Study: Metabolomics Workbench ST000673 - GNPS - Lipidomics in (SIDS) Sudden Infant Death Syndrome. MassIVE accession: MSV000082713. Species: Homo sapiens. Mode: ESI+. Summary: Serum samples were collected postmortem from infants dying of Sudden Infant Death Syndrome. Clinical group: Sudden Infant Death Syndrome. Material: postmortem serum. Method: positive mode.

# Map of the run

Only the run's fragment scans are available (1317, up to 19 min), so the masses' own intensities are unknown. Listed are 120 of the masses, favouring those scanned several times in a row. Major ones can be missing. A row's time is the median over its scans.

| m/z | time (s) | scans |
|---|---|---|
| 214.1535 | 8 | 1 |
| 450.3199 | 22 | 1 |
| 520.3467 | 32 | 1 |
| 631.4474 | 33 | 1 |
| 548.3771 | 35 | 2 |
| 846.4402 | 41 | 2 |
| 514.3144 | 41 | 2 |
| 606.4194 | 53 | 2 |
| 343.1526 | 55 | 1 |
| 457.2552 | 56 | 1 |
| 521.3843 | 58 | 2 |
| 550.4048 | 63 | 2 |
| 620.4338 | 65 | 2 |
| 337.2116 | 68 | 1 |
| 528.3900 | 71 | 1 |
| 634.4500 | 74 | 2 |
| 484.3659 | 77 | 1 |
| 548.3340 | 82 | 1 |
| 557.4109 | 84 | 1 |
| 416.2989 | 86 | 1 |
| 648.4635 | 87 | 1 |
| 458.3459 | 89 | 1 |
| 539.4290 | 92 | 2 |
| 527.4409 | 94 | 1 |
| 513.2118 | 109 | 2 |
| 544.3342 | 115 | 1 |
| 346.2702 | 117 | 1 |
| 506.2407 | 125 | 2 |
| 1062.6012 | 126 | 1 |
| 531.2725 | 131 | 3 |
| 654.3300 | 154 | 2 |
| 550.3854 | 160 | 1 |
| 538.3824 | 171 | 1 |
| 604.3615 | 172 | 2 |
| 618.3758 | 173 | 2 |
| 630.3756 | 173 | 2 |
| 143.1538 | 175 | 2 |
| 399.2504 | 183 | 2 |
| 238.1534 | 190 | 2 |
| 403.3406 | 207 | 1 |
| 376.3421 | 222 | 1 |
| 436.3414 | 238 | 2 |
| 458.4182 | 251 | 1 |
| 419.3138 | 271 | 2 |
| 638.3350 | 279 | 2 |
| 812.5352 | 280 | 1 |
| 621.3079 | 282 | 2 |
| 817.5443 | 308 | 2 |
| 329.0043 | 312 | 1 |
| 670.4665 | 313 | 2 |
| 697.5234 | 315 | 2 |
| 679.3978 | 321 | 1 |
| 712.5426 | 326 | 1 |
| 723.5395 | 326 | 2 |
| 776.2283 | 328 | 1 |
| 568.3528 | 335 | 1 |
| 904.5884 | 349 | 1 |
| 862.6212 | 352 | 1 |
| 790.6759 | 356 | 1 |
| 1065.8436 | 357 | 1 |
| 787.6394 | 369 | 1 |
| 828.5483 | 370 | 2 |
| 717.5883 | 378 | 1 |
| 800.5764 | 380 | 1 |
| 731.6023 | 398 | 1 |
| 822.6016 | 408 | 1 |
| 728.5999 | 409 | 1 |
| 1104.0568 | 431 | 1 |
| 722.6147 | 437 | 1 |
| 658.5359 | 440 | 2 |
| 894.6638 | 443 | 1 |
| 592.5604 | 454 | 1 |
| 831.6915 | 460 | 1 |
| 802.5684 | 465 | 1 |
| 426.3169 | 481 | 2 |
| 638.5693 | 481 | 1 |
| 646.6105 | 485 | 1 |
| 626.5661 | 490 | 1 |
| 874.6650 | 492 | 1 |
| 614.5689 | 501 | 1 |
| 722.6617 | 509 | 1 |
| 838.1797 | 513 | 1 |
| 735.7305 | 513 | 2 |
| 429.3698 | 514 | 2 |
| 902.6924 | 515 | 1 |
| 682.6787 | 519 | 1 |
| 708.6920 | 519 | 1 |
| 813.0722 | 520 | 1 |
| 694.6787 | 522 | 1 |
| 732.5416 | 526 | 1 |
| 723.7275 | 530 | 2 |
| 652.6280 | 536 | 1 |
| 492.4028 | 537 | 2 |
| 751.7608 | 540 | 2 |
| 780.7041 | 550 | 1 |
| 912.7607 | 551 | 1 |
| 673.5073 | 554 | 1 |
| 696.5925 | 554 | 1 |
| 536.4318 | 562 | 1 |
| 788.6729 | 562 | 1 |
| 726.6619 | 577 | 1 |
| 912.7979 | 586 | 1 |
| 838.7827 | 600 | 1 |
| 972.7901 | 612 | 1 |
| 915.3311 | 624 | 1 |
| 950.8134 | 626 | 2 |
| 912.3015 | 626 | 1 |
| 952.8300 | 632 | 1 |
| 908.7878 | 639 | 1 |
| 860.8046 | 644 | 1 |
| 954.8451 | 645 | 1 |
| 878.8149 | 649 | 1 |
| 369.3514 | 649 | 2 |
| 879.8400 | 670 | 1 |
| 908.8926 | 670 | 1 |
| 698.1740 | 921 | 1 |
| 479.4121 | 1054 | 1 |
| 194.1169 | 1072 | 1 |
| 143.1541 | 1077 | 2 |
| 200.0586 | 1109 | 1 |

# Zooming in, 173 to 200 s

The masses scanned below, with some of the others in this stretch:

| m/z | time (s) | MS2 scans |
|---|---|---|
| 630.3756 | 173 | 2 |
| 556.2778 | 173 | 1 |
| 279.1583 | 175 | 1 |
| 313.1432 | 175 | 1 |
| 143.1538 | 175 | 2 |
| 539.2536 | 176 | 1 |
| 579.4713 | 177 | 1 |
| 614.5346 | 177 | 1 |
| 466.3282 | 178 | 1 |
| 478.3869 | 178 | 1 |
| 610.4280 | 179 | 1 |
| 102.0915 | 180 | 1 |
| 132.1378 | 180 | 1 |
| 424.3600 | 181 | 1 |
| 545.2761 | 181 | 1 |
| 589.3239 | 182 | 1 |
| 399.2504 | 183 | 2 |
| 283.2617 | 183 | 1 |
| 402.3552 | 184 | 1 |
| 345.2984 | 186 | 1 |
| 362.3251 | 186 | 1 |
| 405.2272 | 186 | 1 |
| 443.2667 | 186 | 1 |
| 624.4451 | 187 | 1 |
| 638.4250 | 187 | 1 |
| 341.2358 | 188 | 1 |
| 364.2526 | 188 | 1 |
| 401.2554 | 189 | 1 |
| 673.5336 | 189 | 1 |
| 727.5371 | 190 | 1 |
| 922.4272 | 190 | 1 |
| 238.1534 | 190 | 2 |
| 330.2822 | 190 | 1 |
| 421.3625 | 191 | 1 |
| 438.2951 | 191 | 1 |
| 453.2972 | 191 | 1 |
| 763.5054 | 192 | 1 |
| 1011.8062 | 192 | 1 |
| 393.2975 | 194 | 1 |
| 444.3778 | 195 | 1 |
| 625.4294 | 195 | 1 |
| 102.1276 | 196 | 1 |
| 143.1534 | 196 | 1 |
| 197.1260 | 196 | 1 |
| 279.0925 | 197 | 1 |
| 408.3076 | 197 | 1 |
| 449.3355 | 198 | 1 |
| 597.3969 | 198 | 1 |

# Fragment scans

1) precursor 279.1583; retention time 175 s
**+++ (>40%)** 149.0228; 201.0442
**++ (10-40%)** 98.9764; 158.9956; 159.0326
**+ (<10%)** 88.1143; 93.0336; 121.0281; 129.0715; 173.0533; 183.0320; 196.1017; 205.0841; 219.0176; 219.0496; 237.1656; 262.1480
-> Probably not a sample metabolite as such: calcium adduct ion, CaC10H27N2O4+.

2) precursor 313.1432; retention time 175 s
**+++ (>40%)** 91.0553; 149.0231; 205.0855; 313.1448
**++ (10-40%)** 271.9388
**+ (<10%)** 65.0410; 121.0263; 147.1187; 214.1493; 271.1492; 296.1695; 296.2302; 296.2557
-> [M+H]+ of C19H20O4; probably Benzyl butyl phthalate, CCCCOC(=O)c1ccccc1C(=O)OCc1ccccc1 or a near isomer.
Peak assignments: 91.0553 C7H7+ | 149.0231 C8H5O3+ | 205.0855 C12H13O3+ | 313.1448 C19H21O4+ precursor
Chance of each structure for C19H20O4 [M+H]+: Benzyl butyl phthalate, CCCCOC(=O)c1ccccc1C(=O)OCc1ccccc1: 0.45 | other: 0.55

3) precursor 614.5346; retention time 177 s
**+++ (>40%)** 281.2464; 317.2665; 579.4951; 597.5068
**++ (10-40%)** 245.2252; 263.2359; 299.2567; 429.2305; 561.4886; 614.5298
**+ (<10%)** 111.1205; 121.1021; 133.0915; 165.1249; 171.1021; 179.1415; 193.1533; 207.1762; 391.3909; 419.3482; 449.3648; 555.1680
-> Ion C36H72NO6+, likely [M+NH4]+ of C36H68O6; structure open.
Peak assignments: 171.1021 C9H15O3+ | 245.2252 C18H29+ | 263.2359 C18H31O+ | 281.2464 C18H33O2+ | 299.2567 C18H35O3+ | 317.2665 C18H37O4+ | 391.3909 C27H51O+ | 561.4886 C36H65O4+ loss of 2 H2O + NH3 | 579.4951 C36H67O5+ loss of H2O + NH3 | 597.5068 C36H69O6+ loss of NH3 | 614.5298 C36H72NO6+ precursor

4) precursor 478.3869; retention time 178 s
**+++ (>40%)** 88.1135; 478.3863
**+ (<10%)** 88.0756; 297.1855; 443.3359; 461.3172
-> Composition C29H52NO4+; not identified further. This scan alone may not settle the call.

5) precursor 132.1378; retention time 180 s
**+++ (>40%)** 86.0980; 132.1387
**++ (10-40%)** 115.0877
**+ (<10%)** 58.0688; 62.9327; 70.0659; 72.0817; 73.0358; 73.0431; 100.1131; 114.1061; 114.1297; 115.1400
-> Ion formula probably C7H18NO+. This spectrum alone may not be enough to confirm it.

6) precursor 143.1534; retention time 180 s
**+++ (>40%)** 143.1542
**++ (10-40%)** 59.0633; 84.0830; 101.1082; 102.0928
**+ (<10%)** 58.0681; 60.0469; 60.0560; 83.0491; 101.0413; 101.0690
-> Ion formula probably C8H19N2+. This ion alone may not settle the call.

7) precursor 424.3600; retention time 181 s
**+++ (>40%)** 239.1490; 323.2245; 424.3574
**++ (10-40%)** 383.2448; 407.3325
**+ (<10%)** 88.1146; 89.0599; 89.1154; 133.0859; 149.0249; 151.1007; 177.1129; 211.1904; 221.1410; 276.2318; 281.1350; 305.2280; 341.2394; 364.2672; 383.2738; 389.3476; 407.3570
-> Mass differences fit NH3 to 407.3325. Fragments with one fitting formula: 89.0599 C4H9O2+. Formula: undetermined. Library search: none.

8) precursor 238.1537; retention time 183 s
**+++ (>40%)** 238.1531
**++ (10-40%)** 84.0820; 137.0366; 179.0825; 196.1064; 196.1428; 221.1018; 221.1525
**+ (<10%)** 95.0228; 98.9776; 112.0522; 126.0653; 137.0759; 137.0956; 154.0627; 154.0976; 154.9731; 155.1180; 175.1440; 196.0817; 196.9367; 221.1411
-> Mass differences fit C2H2O to 196.1428, C3H6 to 196.1064. Formula: undetermined. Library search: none.

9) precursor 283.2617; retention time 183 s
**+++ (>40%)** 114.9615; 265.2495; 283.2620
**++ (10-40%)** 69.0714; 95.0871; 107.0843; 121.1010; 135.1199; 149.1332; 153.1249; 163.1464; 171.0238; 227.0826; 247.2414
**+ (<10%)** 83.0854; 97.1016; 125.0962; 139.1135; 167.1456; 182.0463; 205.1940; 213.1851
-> Composition C18H35O2+; not identified further. This scan alone may not settle the call.

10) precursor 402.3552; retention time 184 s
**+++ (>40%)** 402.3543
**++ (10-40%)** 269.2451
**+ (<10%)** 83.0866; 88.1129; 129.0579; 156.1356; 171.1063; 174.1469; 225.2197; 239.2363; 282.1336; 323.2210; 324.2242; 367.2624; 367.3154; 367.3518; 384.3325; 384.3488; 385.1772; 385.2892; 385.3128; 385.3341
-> Fragments with one fitting formula: 88.1129 C5H14N+, 83.0866 C6H11+. Formula: undetermined. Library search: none.

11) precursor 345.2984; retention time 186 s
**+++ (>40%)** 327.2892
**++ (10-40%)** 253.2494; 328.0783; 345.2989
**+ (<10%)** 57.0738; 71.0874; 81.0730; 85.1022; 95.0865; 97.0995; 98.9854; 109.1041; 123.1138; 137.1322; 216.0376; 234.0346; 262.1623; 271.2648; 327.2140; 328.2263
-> Ion C20H41O4+, likely [M+H]+ of C20H40O4; structure open. This scan alone may not settle the call.
Peak assignments: 95.0865 C7H11+ | 271.2648 C17H35O2+ loss of C3H6O2 | 327.2892 C20H39O3+ loss of H2O | 345.2989 C20H41O4+ precursor

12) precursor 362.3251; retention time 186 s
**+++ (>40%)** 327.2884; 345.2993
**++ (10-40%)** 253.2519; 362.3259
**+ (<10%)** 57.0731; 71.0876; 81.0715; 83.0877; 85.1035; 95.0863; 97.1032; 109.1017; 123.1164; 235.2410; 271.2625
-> Appears at about the same time as scan 11, and together they fit one molecule, C20H40O4, as [M+H]+ there and [M+NH4]+ here. Probably MG 17:0, C20H40O4, as [M+NH4]+.
Peak assignments: 253.2519 C17H33O+ | 271.2625 C17H35O2+ loss of C3H9NO2 | 327.2884 C20H39O3+ loss of H2O + NH3 | 345.2993 C20H41O4+ loss of NH3 | 362.3259 C20H44NO4+ precursor

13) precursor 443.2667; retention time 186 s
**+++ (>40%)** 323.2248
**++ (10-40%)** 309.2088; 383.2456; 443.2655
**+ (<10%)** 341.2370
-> Mass differences fit C2H4O2 to 383.2456. Candidate ion formulas, none certain: C20H45O6P2+, score 0.13. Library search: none.

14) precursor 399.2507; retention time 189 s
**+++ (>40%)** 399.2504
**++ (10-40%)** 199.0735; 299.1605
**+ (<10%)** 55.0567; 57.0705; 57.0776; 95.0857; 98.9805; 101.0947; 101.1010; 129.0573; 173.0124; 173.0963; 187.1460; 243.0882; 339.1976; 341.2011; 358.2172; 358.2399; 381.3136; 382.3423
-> Tentatively Tri(butoxyethyl)phosphate, CCCCOCCOP(=O)(OCCOCCCC)OCCOCCCC or a related isomer (C18H39O7P, [M+H]+).
Peak assignments: 57.0705 C4H9+ | 173.0963 C12H13O+ | 199.0735 C6H16O5P+ | 299.1605 C12H28O6P+ | 399.2504 C18H40O7P+ precursor
Chance of each structure for C18H39O7P [M+H]+: Tri(butoxyethyl)phosphate, CCCCOCCOP(=O)(OCCOCCCC)OCCOCCCC: 0.43 | tris[1-(2-methylpropoxy)ethyl] phosphate, CC(C)COC(C)OP(=O)(OC(C)OCC(C)C)OC(C)OCC(C)C: 0.07 | other: 0.50

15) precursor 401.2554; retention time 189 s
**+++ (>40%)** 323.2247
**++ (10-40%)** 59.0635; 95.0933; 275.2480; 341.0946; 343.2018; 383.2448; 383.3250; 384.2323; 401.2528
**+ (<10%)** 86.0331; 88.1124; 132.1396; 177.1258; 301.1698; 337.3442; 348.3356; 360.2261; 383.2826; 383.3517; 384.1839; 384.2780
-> Ion formula probably C18H40O7P+. What was isolated is the M+2 isotope of that ion.

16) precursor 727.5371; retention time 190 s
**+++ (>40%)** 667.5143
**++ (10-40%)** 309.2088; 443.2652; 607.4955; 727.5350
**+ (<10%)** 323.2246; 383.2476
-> Mass differences fit C2H4O2 to 667.5143. Candidate ion formulas, none certain: C40H76N2O7P+, score 0.20. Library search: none.

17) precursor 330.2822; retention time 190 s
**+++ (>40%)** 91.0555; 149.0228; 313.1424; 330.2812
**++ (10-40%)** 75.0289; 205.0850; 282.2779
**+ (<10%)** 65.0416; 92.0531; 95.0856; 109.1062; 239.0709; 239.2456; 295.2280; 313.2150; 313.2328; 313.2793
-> Ion C19H40NOS+, likely [M+H]+ of C19H39NOS; structure open.

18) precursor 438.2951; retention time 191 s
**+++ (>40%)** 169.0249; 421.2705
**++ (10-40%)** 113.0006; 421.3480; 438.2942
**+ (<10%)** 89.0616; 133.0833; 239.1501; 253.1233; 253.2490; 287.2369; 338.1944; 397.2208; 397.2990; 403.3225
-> Ion formula probably C21H45NO6P+. This spectrum alone may not be enough to confirm it.
Peak assignments: 113.0006 CH6O4P+ | 169.0249 C4H10O5P+ | 287.2369 C20H31O+ | 421.2705 C21H42O6P+ loss of NH3 | 438.2942 C21H45NO6P+ precursor

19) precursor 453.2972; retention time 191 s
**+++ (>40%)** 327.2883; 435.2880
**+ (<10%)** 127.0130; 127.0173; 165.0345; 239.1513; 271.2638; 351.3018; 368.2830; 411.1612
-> Ion C22H46O7P+, likely [M+H]+ of C22H45O7P; structure open.
Peak assignments: 327.2883 C20H39O3+ | 435.2880 C22H44O6P+ loss of H2O
Chance of each structure for C22H45O7P [M+H]+: CCCCCCCCCCCCCCCCC(=O)OCC(O)COP(=O)(OC)OC (in silico): 0.15 | other: 0.85

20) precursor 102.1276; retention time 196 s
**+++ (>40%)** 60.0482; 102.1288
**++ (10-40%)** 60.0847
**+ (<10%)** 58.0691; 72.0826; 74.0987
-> Ion formula probably C6H16N+.

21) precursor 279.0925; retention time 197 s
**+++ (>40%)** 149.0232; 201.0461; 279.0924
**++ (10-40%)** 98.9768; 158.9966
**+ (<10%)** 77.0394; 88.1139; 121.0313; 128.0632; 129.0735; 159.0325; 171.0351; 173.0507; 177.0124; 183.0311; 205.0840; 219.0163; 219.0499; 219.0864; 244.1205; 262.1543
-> Composition C18H16OP+; not identified further.

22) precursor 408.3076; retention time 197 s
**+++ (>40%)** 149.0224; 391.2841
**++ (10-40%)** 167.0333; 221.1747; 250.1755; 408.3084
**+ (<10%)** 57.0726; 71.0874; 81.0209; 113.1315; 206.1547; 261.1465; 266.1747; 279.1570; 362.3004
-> Ion C24H42NO4+, likely [M+NH4]+ of C24H38O4; structure open.
Peak assignments: 149.0224 C8H5O3+ | 167.0333 C8H7O4+ | 221.1747 C11H25O4+ | 266.1747 C15H24NO3+ | 279.1570 C16H23O4+ | 391.2841 C24H39O4+ loss of NH3 | 408.3084 C24H42NO4+ precursor

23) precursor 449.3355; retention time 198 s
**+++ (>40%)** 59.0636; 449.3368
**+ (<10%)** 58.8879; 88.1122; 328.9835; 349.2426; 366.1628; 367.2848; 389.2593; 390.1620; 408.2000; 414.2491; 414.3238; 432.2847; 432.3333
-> Composition C26H45N2O4+; not identified further. This ion alone may not settle the call.

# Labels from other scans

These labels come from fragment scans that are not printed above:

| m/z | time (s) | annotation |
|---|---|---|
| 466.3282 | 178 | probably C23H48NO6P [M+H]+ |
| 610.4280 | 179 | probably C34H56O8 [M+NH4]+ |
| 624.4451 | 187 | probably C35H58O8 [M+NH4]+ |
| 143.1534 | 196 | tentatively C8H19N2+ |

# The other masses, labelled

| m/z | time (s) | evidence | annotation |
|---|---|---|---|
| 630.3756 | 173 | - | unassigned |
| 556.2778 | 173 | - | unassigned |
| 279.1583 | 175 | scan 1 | probably a calcium adduct ion |
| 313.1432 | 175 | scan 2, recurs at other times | likely Benzyl butyl phthalate or an isomer, C19H20O4 [M+H]+, usually a lab contaminant (perhaps background, or a peak's tail) |
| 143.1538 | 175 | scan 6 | tentatively C8H19N2+ |
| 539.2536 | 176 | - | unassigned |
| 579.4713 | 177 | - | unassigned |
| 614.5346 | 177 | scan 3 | probably C36H68O6 [M+NH4]+ |
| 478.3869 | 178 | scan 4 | probably C29H52NO4+ |
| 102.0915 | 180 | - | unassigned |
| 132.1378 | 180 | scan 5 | tentatively C7H18NO+ |
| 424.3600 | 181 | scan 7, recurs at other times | unassigned (perhaps background, or a peak's tail) |
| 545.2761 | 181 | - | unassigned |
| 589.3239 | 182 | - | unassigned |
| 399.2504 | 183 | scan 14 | tentatively Tri(butoxyethyl)phosphate or an isomer, C18H39O7P [M+H]+, usually a lab contaminant |
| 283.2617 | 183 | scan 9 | probably C18H35O2+ |
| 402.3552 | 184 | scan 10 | unassigned |
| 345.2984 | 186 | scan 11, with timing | probably [M+H]+ of the molecule that gives 362.3251 (likely MG 17:0) |
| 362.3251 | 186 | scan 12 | likely MG 17:0, C20H40O4 [M+NH4]+ |
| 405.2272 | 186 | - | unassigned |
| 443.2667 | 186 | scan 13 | unassigned |
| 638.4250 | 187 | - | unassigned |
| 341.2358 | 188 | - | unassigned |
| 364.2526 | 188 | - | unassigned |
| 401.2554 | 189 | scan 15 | perhaps an isotope peak of C18H40O7P+ |
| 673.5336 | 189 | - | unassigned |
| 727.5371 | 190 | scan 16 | unassigned |
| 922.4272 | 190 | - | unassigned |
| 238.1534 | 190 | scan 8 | unassigned |
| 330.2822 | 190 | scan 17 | probably C19H39NOS [M+H]+ |
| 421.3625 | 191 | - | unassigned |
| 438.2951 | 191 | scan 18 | tentatively C21H45NO6P+ |
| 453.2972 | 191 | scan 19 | probably C22H45O7P [M+H]+ |
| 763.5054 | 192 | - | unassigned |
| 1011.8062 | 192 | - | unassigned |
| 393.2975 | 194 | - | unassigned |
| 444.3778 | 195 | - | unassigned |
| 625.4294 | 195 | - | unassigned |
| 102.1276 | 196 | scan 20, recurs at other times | tentatively C6H16N+ (perhaps background, or a peak's tail) |
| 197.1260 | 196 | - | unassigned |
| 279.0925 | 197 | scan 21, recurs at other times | probably C18H16OP+ (perhaps background, or a peak's tail) |
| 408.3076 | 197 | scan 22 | probably C24H38O4 [M+NH4]+ |
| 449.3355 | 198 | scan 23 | probably C26H45N2O4+ |
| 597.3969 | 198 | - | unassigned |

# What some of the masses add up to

- At 186 s, 2 masses probably come from one molecule, likely MG 17:0 (C20H40O4): 362.3251 [M+NH4]+ and 345.2984 [M+H]+.